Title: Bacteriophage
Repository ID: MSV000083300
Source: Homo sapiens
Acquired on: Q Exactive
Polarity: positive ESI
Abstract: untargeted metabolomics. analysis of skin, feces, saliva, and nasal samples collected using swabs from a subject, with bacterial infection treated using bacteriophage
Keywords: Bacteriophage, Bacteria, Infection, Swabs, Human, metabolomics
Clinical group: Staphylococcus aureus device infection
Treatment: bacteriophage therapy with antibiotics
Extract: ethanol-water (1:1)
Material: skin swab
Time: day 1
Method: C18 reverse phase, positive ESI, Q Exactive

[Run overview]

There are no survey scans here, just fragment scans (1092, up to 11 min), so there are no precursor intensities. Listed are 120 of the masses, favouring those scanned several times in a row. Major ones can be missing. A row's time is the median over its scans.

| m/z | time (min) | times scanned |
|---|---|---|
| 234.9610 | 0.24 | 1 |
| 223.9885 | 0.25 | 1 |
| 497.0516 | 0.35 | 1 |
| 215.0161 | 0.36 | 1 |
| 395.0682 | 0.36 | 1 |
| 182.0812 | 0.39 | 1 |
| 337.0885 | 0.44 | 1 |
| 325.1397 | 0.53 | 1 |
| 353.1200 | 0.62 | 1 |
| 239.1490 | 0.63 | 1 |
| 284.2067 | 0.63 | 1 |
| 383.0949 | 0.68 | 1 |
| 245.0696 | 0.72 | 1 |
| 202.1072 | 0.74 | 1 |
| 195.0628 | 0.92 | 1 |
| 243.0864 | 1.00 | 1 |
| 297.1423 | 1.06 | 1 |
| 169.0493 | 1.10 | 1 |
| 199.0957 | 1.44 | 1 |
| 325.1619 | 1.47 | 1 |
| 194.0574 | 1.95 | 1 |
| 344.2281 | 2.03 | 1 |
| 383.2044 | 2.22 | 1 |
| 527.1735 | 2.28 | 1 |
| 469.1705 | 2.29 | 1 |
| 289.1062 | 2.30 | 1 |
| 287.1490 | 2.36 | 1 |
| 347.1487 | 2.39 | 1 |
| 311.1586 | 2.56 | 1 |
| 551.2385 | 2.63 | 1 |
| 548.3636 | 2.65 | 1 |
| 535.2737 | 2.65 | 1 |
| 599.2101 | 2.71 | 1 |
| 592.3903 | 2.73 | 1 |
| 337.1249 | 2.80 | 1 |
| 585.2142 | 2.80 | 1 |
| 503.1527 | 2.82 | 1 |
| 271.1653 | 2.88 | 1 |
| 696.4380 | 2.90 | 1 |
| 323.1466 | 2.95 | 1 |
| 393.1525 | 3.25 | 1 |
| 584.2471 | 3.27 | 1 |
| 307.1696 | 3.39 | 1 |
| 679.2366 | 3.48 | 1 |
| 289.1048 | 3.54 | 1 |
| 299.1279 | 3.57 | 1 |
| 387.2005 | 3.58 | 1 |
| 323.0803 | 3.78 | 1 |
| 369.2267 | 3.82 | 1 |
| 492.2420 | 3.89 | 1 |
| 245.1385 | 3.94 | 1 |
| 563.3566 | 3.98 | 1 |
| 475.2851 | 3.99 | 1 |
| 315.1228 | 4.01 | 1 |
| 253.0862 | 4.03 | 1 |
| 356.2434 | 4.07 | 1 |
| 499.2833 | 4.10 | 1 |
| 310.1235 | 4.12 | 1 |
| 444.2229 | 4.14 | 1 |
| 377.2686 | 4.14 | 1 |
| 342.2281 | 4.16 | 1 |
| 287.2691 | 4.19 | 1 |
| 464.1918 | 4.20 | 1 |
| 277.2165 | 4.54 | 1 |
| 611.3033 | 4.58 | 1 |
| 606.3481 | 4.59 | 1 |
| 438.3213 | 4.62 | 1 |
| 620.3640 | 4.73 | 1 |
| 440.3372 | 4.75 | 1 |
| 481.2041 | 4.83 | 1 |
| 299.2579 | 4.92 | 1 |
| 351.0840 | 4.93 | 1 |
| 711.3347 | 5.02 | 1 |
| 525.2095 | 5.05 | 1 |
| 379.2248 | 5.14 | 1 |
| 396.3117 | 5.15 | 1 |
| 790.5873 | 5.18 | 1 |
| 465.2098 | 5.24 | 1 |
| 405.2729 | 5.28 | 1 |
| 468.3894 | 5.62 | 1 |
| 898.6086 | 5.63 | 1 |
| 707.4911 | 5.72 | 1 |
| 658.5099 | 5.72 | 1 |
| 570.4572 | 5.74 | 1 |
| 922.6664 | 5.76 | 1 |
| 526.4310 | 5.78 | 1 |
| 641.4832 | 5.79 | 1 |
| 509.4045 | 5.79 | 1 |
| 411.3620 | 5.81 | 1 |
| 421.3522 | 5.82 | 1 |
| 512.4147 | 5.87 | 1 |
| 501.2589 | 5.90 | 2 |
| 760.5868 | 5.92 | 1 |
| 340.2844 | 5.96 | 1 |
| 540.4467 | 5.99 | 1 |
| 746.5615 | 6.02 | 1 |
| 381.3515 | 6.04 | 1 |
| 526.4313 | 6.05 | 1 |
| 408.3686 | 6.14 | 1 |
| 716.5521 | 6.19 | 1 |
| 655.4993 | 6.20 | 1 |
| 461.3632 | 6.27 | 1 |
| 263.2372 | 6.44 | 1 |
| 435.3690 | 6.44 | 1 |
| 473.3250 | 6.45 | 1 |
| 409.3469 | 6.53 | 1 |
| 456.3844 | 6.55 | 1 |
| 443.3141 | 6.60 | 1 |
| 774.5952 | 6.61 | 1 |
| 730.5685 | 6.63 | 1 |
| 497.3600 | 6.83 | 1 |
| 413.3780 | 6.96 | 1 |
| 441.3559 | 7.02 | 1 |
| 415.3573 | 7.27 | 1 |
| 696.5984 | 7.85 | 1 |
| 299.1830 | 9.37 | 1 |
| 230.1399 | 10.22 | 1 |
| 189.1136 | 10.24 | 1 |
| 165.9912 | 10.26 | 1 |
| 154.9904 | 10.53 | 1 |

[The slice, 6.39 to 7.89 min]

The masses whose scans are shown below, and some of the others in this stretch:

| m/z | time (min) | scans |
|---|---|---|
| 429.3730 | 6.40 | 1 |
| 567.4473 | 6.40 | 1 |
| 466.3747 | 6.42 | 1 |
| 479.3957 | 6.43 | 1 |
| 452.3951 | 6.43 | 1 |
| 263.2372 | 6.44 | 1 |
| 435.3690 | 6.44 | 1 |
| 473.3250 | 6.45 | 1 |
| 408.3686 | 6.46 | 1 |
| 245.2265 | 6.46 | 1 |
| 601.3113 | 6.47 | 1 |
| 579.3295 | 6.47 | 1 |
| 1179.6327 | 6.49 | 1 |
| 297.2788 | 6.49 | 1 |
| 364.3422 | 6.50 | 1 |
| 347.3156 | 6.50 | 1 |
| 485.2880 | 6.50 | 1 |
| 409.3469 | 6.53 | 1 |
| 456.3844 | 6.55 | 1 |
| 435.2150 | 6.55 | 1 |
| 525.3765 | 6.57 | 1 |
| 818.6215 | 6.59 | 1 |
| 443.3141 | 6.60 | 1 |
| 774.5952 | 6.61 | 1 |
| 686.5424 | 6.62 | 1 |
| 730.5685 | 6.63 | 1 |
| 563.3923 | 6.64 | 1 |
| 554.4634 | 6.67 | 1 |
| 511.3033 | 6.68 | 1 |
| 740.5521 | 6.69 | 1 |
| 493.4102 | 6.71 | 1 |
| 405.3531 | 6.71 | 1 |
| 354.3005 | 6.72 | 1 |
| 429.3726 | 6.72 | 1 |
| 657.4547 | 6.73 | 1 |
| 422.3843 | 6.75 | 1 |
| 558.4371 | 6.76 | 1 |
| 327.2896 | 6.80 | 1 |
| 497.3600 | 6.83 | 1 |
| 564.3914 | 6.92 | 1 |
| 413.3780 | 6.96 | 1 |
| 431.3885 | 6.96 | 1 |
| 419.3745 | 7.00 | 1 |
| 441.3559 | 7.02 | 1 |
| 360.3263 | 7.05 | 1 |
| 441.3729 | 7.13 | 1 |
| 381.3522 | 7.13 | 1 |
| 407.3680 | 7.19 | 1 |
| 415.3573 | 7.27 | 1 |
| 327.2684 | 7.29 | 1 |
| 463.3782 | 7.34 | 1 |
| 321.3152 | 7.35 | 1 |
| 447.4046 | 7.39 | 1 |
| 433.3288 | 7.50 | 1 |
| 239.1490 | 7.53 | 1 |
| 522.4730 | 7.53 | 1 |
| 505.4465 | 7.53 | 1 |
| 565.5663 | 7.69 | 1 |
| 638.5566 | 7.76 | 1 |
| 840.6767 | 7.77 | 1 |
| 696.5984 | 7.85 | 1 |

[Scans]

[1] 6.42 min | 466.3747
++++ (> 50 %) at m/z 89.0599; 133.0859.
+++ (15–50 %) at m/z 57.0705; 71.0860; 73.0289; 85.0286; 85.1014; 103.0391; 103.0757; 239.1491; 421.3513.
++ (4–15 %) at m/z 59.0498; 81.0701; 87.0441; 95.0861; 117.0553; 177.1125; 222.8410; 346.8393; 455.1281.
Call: Ion C24H52NO7+, likely [M+NH4]+ of C24H48O7; structure open. Class: Carboxylic acids and derivatives.
Assigned peaks:
- 57.0705: C4H9+
- 59.0498: C3H7O+
- 71.0860: C5H11+
- 73.0289: C3H5O2+
- 81.0701: C6H9+
- 85.0286: C4H5O2+
- 85.1014: C6H13+
- 87.0441: C4H7O2+
- 95.0861: C7H11+
- 103.0391: C4H7O3+
- 103.0757: C5H11O2+
- 117.0553: C5H9O3+
- 239.1491: C10H23O6+
Candidates for C24H48O7 [M+NH4]+, with the chance of each:
- CCCCCCCCCCCCCC(=O)OCCOCCOCCOCCOCCO, p=7%
- CCCCCCCCCCCCCOCCOCCOCCOCCOCCOC=O (in silico), p=7%
- CCCCCCCCCCCCOCCOCCOCCOCCOCCOC(C)=O, p=4%
- something else, p=82%

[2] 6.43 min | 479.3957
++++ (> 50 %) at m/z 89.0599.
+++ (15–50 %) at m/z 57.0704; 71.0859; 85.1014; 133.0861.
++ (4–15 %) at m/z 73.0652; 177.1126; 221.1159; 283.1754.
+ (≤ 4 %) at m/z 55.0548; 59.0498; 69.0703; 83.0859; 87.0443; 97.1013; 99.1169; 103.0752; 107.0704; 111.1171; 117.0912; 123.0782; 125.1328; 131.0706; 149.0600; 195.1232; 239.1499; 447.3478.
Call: Tentatively 3,6,9,12,15,18-Hexaoxadotriacontan-1-ol, CCCCCCCCCCCCCCOCCOCCOCCOCCOCCOCCO or a related isomer (C26H54O7, [M+H]+). Class: Organooxygen compounds.
Assigned peaks:
- 57.0704: C4H9+
- 71.0859: C5H11+
- 73.0652: C4H9O+
- 85.1014: C6H13+
- 283.1754: C12H27O7+

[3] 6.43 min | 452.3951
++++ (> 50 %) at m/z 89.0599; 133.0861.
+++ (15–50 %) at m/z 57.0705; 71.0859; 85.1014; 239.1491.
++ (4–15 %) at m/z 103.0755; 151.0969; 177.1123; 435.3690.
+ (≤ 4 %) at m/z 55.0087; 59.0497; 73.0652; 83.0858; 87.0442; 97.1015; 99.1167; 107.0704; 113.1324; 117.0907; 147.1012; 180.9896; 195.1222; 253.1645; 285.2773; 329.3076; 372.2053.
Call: [M+NH4]+ of C24H50O6; probably CCCCCCCCCCCCCCOCCOCCOCCOCCOCCO or a near isomer. Class: Organooxygen compounds.
Assigned peaks:
- 57.0705: C4H9+
- 71.0859: C5H11+
- 85.1014: C6H13+
- 103.0755: C5H11O2+
- 151.0969: C6H15O4+
- 239.1491: C10H23O6+
- 435.3690: C24H51O6+ loss of NH3

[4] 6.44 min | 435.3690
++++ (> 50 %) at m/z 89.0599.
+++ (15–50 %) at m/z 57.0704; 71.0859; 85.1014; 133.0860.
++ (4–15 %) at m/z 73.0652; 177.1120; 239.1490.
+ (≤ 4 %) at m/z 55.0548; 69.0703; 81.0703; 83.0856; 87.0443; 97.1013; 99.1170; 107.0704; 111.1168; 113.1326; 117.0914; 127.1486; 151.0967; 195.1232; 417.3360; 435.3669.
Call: Appears at about the same time as scan 3, and the two masses fit one molecule, C24H50O6, as [M+NH4]+ there and [M+H]+ here. Tentatively CCCCCCCCCCCCCCOCCOCCOCCOCCOCCO or a related isomer (C24H50O6, [M+H]+). Class: Organooxygen compounds.
Assigned peaks:
- 57.0704: C4H9+
- 71.0859: C5H11+
- 73.0652: C4H9O+
- 85.1014: C6H13+
- 239.1490: C10H23O6+
- 435.3669: C24H51O6+ precursor

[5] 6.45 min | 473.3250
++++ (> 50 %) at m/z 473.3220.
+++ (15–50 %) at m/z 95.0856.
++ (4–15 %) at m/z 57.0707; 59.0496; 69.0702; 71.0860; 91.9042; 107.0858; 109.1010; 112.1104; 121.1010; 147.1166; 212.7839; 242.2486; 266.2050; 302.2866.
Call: Comes out with scan 3, and together they fit one molecule, C24H50O6, as [M+NH4]+ there and [M+K]+ here. The ion is then C24H50KO6+.
Assigned peaks:
- 57.0707: C4H9+
- 59.0496: C3H7O+
- 69.0702: C5H9+
- 71.0860: C5H11+
- 95.0856: C7H11+
- 107.0858: C8H11+
- 109.1010: C8H13+
- 121.1010: C9H13+
- 147.1166: C11H15+
- 473.3220: C24H50KO6+ precursor

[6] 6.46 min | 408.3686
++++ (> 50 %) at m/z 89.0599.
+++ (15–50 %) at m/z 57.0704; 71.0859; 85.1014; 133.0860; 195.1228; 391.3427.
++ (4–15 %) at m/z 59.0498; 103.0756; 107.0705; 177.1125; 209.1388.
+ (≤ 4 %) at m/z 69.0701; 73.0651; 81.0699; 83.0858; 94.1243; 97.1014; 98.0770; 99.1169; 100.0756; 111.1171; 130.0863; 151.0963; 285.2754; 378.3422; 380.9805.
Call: Tentatively 2-[2-[2-(2-tetradecoxyethoxy)ethoxy]ethoxy]ethanol, CCCCCCCCCCCCCCOCCOCCOCCOCCO or a related isomer (C22H46O5, [M+NH4]+). Class: Organooxygen compounds.
Assigned peaks:
- 57.0704: C4H9+
- 59.0498: C3H7O+
- 71.0859: C5H11+
- 85.1014: C6H13+
- 103.0756: C5H11O2+
- 107.0705: C4H11O3+
- 195.1228: C8H19O5+
- 209.1388: C9H21O5+
- 391.3427: C22H47O5+ loss of NH3

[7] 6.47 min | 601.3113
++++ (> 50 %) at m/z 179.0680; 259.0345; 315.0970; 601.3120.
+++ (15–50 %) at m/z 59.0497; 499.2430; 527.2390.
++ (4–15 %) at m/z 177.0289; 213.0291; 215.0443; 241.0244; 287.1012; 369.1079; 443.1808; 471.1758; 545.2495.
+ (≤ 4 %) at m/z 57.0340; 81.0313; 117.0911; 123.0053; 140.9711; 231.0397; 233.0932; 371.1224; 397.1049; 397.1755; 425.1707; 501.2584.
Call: Ion C28H51NaO10P+, likely [M+Na]+ of C28H51O10P; structure open.
Assigned peaks:
- 59.0497: C3H7O+
- 177.0289: C4H11NaO4P+
- 179.0680: C8H12NaO3+
- 213.0291: C7H11NaO4P+
- 215.0443: C7H13NaO4P+
- 241.0244: C8H11NaO5P+
- 259.0345: C8H13NaO6P+
- 287.1012: C11H21NaO5P+
- 315.0970: C12H21NaO6P+
- 369.1079: C15H23NaO7P+
- 443.1808: C19H33NaO8P+
- 471.1758: C20H33NaO9P+
- 499.2430: C23H41NaO8P+
- 527.2390: C24H41NaO9P+ loss of C4H10O
- 545.2495: C24H43NaO10P+ loss of C4H8
- 601.3120: C28H51NaO10P+ precursor

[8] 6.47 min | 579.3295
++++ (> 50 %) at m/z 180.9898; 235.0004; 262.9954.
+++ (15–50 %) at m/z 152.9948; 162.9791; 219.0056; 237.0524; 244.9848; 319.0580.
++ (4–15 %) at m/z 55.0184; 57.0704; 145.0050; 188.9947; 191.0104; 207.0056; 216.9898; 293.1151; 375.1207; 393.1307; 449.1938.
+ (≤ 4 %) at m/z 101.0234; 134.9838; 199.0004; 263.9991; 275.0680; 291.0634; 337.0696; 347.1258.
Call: Comes out with scan 7, and together they fit one molecule, C28H51O10P, as [M+Na]+ there and [M+H]+ here. That would make the ion C28H52O10P+.
Assigned peaks:
- 55.0184: C3H3O+
- 57.0704: C4H9+
- 145.0050: C5H6O3P+
- 152.9948: C3H6O5P+
- 162.9791: C4H4O5P+
- 180.9898: C4H6O6P+
- 188.9947: C6H6O5P+
- 191.0104: C6H8O5P+
- 207.0056: C6H8O6P+
- 216.9898: C7H6O6P+
- 219.0056: C7H8O6P+
- 235.0004: C7H8O7P+
- 237.0524: C8H14O6P+
- 244.9848: C8H6O7P+
- 262.9954: C8H8O8P+
- 293.1151: C12H22O6P+
- 393.1307: C16H26O9P+
- 449.1938: C20H34O9P+

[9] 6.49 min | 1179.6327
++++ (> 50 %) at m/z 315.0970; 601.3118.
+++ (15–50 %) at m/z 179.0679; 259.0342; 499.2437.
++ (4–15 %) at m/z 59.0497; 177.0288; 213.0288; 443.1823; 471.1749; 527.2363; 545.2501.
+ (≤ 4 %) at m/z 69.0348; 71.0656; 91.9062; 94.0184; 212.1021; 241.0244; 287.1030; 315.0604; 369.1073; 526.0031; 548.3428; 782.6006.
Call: Comes out with scan 7, and the two masses fit one molecule, C28H51O10P, as [M+Na]+ there and [2M+Na]+ here. That would make the ion C56H102NaO20P2+.
Assigned peaks:
- 59.0497: C3H7O+
- 177.0288: C4H11NaO4P+
- 179.0679: C8H12NaO3+
- 213.0288: C7H11NaO4P+
- 259.0342: C8H13NaO6P+
- 315.0970: C12H21NaO6P+

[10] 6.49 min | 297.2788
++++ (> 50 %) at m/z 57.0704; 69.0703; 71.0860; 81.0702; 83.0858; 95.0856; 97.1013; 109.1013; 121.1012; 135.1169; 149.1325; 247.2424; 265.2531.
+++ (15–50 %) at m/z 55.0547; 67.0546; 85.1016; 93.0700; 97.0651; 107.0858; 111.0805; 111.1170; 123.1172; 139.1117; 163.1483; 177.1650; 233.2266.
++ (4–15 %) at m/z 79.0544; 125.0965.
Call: Tentatively the lipid FA 18:1 methyl ester (C19H36O2, [M+H]+).
Assigned peaks:
- 55.0547: C4H7+
- 57.0704: C4H9+
- 67.0546: C5H7+
- 69.0703: C5H9+
- 71.0860: C5H11+
- 79.0544: C6H7+
- 81.0702: C6H9+
- 83.0858: C6H11+
- 85.1016: C6H13+
- 93.0700: C7H9+
- 95.0856: C7H11+
- 97.0651: C6H9O+
- 97.1013: C7H13+
- 107.0858: C8H11+
- 109.1013: C8H13+
- 111.0805: C7H11O+
- 111.1170: C8H15+
- 121.1012: C9H13+
- 123.1172: C9H15+
- 125.0965: C8H13O+
- 135.1169: C10H15+
- 139.1117: C9H15O+
- 149.1325: C11H17+
- 163.1483: C12H19+
- 233.2266: C17H29+
- 247.2424: C18H31+
- 265.2531: C18H33O+ loss of CH4O

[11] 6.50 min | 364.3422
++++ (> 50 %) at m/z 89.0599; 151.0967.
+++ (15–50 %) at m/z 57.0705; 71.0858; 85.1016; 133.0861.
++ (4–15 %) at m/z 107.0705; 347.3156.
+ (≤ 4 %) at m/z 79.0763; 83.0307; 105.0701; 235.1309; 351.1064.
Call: Tentatively 2-[2-(2-tetradecoxyethoxy)ethoxy]ethanol, CCCCCCCCCCCCCCOCCOCCOCCO or a related isomer (C20H42O4, [M+NH4]+). Class: Organooxygen compounds.
Assigned peaks:
- 57.0705: C4H9+
- 71.0858: C5H11+
- 85.1016: C6H13+
- 107.0705: C4H11O3+
- 151.0967: C6H15O4+
- 347.3156: C20H43O4+ loss of NH3

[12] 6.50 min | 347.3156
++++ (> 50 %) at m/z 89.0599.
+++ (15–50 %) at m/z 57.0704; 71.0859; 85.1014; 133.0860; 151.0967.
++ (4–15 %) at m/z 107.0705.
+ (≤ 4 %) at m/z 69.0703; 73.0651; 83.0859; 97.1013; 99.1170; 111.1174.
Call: Elutes with scan 11, and the two masses fit one molecule, C20H42O4, as [M+NH4]+ there and [M+H]+ here. [M+H]+ of C20H42O4; probably 2-[2-(2-tetradecoxyethoxy)ethoxy]ethanol, CCCCCCCCCCCCCCOCCOCCOCCO or a near isomer. Class: Organooxygen compounds.
Assigned peaks:
- 57.0704: C4H9+
- 71.0859: C5H11+
- 85.1014: C6H13+
- 107.0705: C4H11O3+
- 151.0967: C6H15O4+

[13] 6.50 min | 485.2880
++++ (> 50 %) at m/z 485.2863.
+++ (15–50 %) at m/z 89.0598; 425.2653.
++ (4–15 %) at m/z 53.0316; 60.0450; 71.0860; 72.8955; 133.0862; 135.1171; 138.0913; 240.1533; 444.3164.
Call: Ion formula probably C27H42NaO6+. A better scan would help confirm this.
Assigned peaks:
- 71.0860: C5H11+
- 135.1171: C10H15+
- 425.2653: C25H38NaO4+ loss of C2H4O2
- 485.2863: C27H42NaO6+ precursor
Candidates for C27H42O6 [M+Na]+, with the chance of each:
- COC(=O)CCC(C)C1CCC2C3C(OC(C)=O)CC4CC(O)CCC4(C)C3CC(=O)C12C, p=40%
- something else, p=60%

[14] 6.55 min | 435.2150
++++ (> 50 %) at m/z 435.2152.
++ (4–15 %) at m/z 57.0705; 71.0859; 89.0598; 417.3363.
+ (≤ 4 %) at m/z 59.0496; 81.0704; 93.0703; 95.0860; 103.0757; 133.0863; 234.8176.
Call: Low-mass fragments fit 133.0863 C6H13O3+, 103.0757 C5H11O2+, 95.0860 C7H11+, 93.0703 C7H9+, 89.0598 C4H9O2+, 81.0704 C6H9+, 71.0859 C5H11+, 59.0496 C3H7O+. Possible markers: 133.0863 (polyethylene glycol unit), 89.0598 (polyethylene glycol unit).

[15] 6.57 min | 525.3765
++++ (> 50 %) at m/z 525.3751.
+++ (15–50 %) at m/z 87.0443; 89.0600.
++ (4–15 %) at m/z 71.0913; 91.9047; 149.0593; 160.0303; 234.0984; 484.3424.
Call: Low-mass fragments fit 89.0600 C4H9O2+, 87.0443 C4H7O2+. Possible markers: 89.0600 (polyethylene glycol unit).

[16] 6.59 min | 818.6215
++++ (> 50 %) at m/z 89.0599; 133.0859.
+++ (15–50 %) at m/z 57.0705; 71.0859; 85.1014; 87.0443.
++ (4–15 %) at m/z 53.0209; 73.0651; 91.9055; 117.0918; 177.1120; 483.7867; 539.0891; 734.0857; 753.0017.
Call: Tentatively CCCCCCCCCCCCCCCOCCOCCOCCOCCOCCOCCOCCOCCOCCOCCOCCOCCOCCO or a related isomer (C41H84O14, [M+NH4]+).
Assigned peaks:
- 57.0705: C4H9+
- 71.0859: C5H11+
- 73.0651: C4H9O+
- 85.1014: C6H13+
- 87.0443: C4H7O2+
- 89.0599: C4H9O2+
- 117.0918: C6H13O2+
- 133.0859: C6H13O3+
- 177.1120: C8H17O4+

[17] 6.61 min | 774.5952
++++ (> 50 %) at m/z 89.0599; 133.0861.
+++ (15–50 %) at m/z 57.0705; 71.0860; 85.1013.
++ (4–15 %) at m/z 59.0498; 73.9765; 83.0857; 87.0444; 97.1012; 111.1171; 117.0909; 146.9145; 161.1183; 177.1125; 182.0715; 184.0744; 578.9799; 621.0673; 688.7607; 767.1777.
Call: Ion C39H84NO13+, likely [M+NH4]+ of C39H80O13; structure open.
Assigned peaks:
- 57.0705: C4H9+
- 59.0498: C3H7O+
- 71.0860: C5H11+
- 83.0857: C6H11+
- 85.1013: C6H13+
- 87.0444: C4H7O2+
- 89.0599: C4H9O2+
- 97.1012: C7H13+
- 111.1171: C8H15+
- 117.0909: C6H13O2+
- 133.0861: C6H13O3+
- 161.1183: C8H17O3+
- 177.1125: C8H17O4+
Candidates for C39H80O13 [M+NH4]+, with the chance of each:
- CCCCCCCCCCCCCCCOCCOCCOCCOCCOCCOCCOCCOCCOCCOCCOCCOCCO, p=8%
- CCCCCCCCCCCCCOCC(C)OCC(C)OCCOCCOCCOCCOCCOCCOCCOCCOCCOCCO (in silico), p=3%
- CCCCCCCCCCCCOCC(C)OCC(C)OCC(C)OCCOCCOCCOCCOCCOCCOCCOCCOCCO (in silico), p=3%
- something else, p=86%

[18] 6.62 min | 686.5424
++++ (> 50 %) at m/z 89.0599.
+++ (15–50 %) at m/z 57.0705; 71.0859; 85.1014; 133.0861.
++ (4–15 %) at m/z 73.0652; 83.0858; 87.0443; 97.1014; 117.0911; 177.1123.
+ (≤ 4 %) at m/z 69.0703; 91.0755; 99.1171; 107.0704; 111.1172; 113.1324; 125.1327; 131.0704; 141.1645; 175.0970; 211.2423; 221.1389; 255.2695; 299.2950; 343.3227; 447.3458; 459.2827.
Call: Tentatively CCCCCCCCCCCCCCCOCCOCCOCCOCCOCCOCCOCCOCCOCCOCCO or a related isomer (C35H72O11, [M+NH4]+). Class: Organooxygen compounds.
Assigned peaks:
- 57.0705: C4H9+
- 71.0859: C5H11+
- 73.0652: C4H9O+
- 83.0858: C6H11+
- 85.1014: C6H13+
- 87.0443: C4H7O2+
- 89.0599: C4H9O2+
- 97.1014: C7H13+
- 117.0911: C6H13O2+
- 133.0861: C6H13O3+
- 177.1123: C8H17O4+
Candidates for C35H72O11 [M+NH4]+, with the chance of each:
- CCCCCCCCCCCCCCCOCCOCCOCCOCCOCCOCCOCCOCCOCCOCCO, p=40%
- something else, p=60%

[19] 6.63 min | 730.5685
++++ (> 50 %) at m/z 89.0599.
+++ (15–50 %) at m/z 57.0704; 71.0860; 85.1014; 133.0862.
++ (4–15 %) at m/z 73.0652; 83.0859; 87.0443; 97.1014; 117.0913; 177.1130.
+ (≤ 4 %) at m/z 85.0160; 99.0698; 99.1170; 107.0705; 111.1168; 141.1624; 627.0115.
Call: Tentatively CCCCCCCCCCCCCCCOCCOCCOCCOCCOCCOCCOCCOCCOCCOCCOCCO or a related isomer (C37H76O12, [M+NH4]+). Class: Organooxygen compounds.
Assigned peaks:
- 57.0704: C4H9+
- 71.0860: C5H11+
- 73.0652: C4H9O+
- 83.0859: C6H11+
- 85.1014: C6H13+
- 87.0443: C4H7O2+
- 89.0599: C4H9O2+
- 97.1014: C7H13+
- 117.0913: C6H13O2+
- 133.0862: C6H13O3+
- 177.1130: C8H17O4+

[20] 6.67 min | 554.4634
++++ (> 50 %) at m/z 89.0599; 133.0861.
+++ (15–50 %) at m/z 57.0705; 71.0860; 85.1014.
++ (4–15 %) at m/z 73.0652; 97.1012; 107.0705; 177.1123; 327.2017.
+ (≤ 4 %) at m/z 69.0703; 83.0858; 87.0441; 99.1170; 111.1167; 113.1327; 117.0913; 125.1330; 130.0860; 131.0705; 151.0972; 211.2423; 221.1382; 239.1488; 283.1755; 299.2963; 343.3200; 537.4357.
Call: Tentatively CCCCCCCCCCCCCCCOCCOCCOCCOCCOCCOCCOCCO or a related isomer (C29H60O8, [M+NH4]+). Class: Organooxygen compounds.
Assigned peaks:
- 57.0705: C4H9+
- 71.0860: C5H11+
- 73.0652: C4H9O+
- 85.1014: C6H13+
- 97.1012: C7H13+
- 107.0705: C4H11O3+
- 327.2017: C14H31O8+

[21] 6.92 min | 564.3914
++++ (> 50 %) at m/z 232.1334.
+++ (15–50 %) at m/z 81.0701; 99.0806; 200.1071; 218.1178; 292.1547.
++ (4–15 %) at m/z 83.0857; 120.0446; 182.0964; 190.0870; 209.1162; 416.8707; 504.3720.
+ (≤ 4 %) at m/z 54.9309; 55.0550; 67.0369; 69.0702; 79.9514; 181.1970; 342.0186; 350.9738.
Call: Low-mass fragments fit 99.0806 C6H11O+, 81.0701 C6H9+. Candidate ion formulas, none certain: C32H54NO7+ 0.21.

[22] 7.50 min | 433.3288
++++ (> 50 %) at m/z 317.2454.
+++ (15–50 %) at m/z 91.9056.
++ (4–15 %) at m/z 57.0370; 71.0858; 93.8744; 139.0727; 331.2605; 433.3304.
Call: Low-mass fragments fit 71.0858 C5H11+. Candidate ion formulas, none certain: C25H46NaO4+ 0.17.

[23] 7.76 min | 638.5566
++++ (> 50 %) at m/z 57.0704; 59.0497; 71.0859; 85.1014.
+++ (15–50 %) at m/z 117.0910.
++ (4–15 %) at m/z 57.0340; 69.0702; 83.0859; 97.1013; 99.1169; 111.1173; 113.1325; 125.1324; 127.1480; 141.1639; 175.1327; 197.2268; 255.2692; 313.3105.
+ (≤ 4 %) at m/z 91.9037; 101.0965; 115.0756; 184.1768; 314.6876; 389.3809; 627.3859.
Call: Ion C35H76NO8+, likely [M+NH4]+ of C35H72O8; structure open. Class: Organooxygen compounds.
Assigned peaks:
- 57.0340: C3H5O+
- 57.0704: C4H9+
- 59.0497: C3H7O+
- 69.0702: C5H9+
- 71.0859: C5H11+
- 83.0859: C6H11+
- 85.1014: C6H13+
- 97.1013: C7H13+
- 99.1169: C7H15+
- 111.1173: C8H15+
- 113.1325: C8H17+
- 117.0910: C6H13O2+
- 125.1324: C9H17+
- 127.1480: C9H19+
- 141.1639: C10H21+
- 175.1327: C9H19O3+
- 197.2268: C14H29+
- 255.2692: C17H35O+
- 313.3105: C20H41O2+
Candidates for C35H72O8 [M+NH4]+, with the chance of each:
- CCCCCCCCCCCCCCOCC(C)OCC(C)OCC(C)OCC(C)OCC(C)OCC(C)OCC(C)O (in silico), p=16%
- something else, p=84%

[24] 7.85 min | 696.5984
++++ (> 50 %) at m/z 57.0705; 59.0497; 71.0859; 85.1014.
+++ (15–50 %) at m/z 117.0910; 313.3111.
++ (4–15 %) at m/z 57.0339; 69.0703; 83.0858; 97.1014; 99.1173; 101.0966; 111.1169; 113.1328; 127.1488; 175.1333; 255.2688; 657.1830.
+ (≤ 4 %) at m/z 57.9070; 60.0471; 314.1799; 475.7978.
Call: Low-mass fragments fit 117.0910 C6H13O2+, 101.0966 C6H13O+, 99.1173 C7H15+, 85.1014 C6H13+, 83.0858 C6H11+, 71.0859 C5H11+, 69.0703 C5H9+, 59.0497 C3H7O+, 57.0705 C4H9+.

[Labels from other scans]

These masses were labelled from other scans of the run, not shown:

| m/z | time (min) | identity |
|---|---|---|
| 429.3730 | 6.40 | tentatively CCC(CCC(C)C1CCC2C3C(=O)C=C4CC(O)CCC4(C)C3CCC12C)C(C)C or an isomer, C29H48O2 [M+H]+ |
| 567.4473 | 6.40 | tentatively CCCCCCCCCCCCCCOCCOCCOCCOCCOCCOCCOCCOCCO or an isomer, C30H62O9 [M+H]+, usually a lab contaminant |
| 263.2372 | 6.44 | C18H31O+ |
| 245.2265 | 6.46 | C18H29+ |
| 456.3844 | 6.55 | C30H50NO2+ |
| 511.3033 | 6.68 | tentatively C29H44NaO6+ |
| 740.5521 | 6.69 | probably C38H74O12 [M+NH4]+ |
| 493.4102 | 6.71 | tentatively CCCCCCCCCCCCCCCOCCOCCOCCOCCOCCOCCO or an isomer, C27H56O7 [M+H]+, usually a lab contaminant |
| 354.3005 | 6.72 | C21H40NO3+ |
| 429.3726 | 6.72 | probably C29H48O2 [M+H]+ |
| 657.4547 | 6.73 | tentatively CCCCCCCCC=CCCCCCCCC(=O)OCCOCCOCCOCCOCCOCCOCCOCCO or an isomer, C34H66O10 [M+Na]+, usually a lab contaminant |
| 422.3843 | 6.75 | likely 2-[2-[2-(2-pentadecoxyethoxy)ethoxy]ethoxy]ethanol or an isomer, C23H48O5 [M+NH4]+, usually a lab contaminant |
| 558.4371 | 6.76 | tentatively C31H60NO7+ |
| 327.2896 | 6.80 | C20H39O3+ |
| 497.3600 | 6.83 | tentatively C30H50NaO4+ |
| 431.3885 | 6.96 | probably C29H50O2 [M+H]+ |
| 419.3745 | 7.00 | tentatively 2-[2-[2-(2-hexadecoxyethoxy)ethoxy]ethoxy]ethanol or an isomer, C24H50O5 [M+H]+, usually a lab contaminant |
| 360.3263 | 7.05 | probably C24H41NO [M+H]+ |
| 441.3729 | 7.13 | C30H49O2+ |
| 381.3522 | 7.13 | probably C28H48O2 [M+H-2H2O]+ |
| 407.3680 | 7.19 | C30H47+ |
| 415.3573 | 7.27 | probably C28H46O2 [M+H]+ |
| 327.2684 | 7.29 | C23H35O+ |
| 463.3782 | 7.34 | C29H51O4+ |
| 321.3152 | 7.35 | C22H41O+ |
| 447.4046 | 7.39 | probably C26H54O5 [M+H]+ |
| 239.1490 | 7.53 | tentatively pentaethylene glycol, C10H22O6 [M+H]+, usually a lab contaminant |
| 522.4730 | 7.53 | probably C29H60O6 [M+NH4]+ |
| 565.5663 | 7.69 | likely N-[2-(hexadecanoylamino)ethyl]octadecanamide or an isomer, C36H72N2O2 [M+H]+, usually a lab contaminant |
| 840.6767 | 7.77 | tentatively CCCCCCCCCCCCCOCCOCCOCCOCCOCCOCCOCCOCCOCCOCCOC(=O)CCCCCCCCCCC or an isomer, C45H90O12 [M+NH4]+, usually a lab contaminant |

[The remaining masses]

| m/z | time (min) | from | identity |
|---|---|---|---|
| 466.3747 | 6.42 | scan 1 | probably C24H48O7 [M+NH4]+ |
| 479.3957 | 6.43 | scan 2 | tentatively 3,6,9,12,15,18-Hexaoxadotriacontan-1-ol or an isomer, C26H54O7 [M+H]+, usually a lab contaminant |
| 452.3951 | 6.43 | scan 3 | likely CCCCCCCCCCCCCCOCCOCCOCCOCCOCCO or an isomer, C24H50O6 [M+NH4]+, usually a lab contaminant |
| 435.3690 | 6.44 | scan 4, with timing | probably [M+H]+ of the molecule that gives 452.3951 (likely CCCCCCCCCCCCCCOCCOCCOCCOCCOCCO or an isomer), usually a lab contaminant |
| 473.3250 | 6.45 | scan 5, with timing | probably [M+K]+ of the molecule that gives 452.3951 (likely CCCCCCCCCCCCCCOCCOCCOCCOCCOCCO or an isomer), usually a lab contaminant |
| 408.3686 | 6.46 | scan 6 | tentatively 2-[2-[2-(2-tetradecoxyethoxy)ethoxy]ethoxy]ethanol or an isomer, C22H46O5 [M+NH4]+, usually a lab contaminant |
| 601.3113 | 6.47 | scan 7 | probably C28H51O10P [M+Na]+ |
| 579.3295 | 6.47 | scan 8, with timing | probably [M+H]+ of the molecule that gives 601.3113 (C28H51O10P) |
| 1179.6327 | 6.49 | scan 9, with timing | probably [2M+Na]+ of the molecule that gives 601.3113 (C28H51O10P) |
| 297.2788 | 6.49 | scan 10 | tentatively FA 18:1 methyl ester, C19H36O2 [M+H]+ |
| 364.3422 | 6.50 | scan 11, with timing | probably [M+NH4]+ of the molecule that gives 347.3156 (likely 2-[2-(2-tetradecoxyethoxy)ethoxy]ethanol or an isomer), usually a lab contaminant |
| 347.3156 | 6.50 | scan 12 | likely 2-[2-(2-tetradecoxyethoxy)ethoxy]ethanol or an isomer, C20H42O4 [M+H]+, usually a lab contaminant |
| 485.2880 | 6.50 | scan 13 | tentatively C27H42NaO6+ |
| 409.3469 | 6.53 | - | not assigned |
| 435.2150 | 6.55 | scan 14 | not assigned |
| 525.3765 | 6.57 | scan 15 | not assigned |
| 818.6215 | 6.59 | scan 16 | tentatively CCCCCCCCCCCCCCCOCCOCCOCCOCCOCCOCCOCCOCCOCCOCCOCCOCCOCCO or an isomer, C41H84O14 [M+NH4]+, usually a lab contaminant |
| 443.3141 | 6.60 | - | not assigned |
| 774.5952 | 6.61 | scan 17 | probably C39H80O13 [M+NH4]+ |
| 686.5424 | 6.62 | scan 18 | tentatively CCCCCCCCCCCCCCCOCCOCCOCCOCCOCCOCCOCCOCCOCCOCCO or an isomer, C35H72O11 [M+NH4]+, usually a lab contaminant |
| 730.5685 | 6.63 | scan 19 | tentatively CCCCCCCCCCCCCCCOCCOCCOCCOCCOCCOCCOCCOCCOCCOCCOCCO or an isomer, C37H76O12 [M+NH4]+, usually a lab contaminant |
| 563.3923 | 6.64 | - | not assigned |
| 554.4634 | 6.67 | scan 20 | tentatively CCCCCCCCCCCCCCCOCCOCCOCCOCCOCCOCCOCCO or an isomer, C29H60O8 [M+NH4]+, usually a lab contaminant |
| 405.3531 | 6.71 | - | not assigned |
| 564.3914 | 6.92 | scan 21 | not assigned |
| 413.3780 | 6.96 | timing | probably [M+H-H2O]+ of the molecule that gives 431.3885 (C29H50O2) |
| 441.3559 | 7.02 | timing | probably [M+Na]+ of the molecule that gives 419.3745 (C24H50O5), usually a lab contaminant |
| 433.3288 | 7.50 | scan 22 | not assigned |
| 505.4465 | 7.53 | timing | probably [M+H]+ of the molecule that gives 522.4730 (C29H60O6) |
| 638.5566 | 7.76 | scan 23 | probably C35H72O8 [M+NH4]+ |
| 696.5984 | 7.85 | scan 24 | not assigned |

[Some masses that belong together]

- At 6.43 min, 3 masses probably come from one molecule, likely CCCCCCCCCCCCCCOCCOCCOCCOCCOCCO or an isomer (C24H50O6), usually a lab contaminant: 452.3951 [M+NH4]+, 435.3690 [M+H]+ and 473.3250 [M+K]+.
- At 6.47 min, 3 masses probably come from one molecule, C28H51O10P: 601.3113 [M+Na]+, 579.3295 [M+H]+ and 1179.6327 [2M+Na]+.
- At 6.50 min, 2 masses probably come from one molecule, likely 2-[2-(2-tetradecoxyethoxy)ethoxy]ethanol or an isomer (C20H42O4), usually a lab contaminant: 347.3156 [M+H]+ and 364.3422 [M+NH4]+.
- At 6.96 min, 2 masses probably come from one molecule, C29H50O2: 431.3885 [M+H]+ and 413.3780 [M+H-H2O]+.
- At 7.00 min, 2 masses probably come from one molecule, tentatively 2-[2-[2-(2-hexadecoxyethoxy)ethoxy]ethoxy]ethanol or an isomer (C24H50O5), usually a lab contaminant: 419.3745 [M+H]+ and 441.3559 [M+Na]+.
- At 7.53 min, 2 masses probably come from one molecule, C29H60O6: 522.4730 [M+NH4]+ and 505.4465 [M+H]+.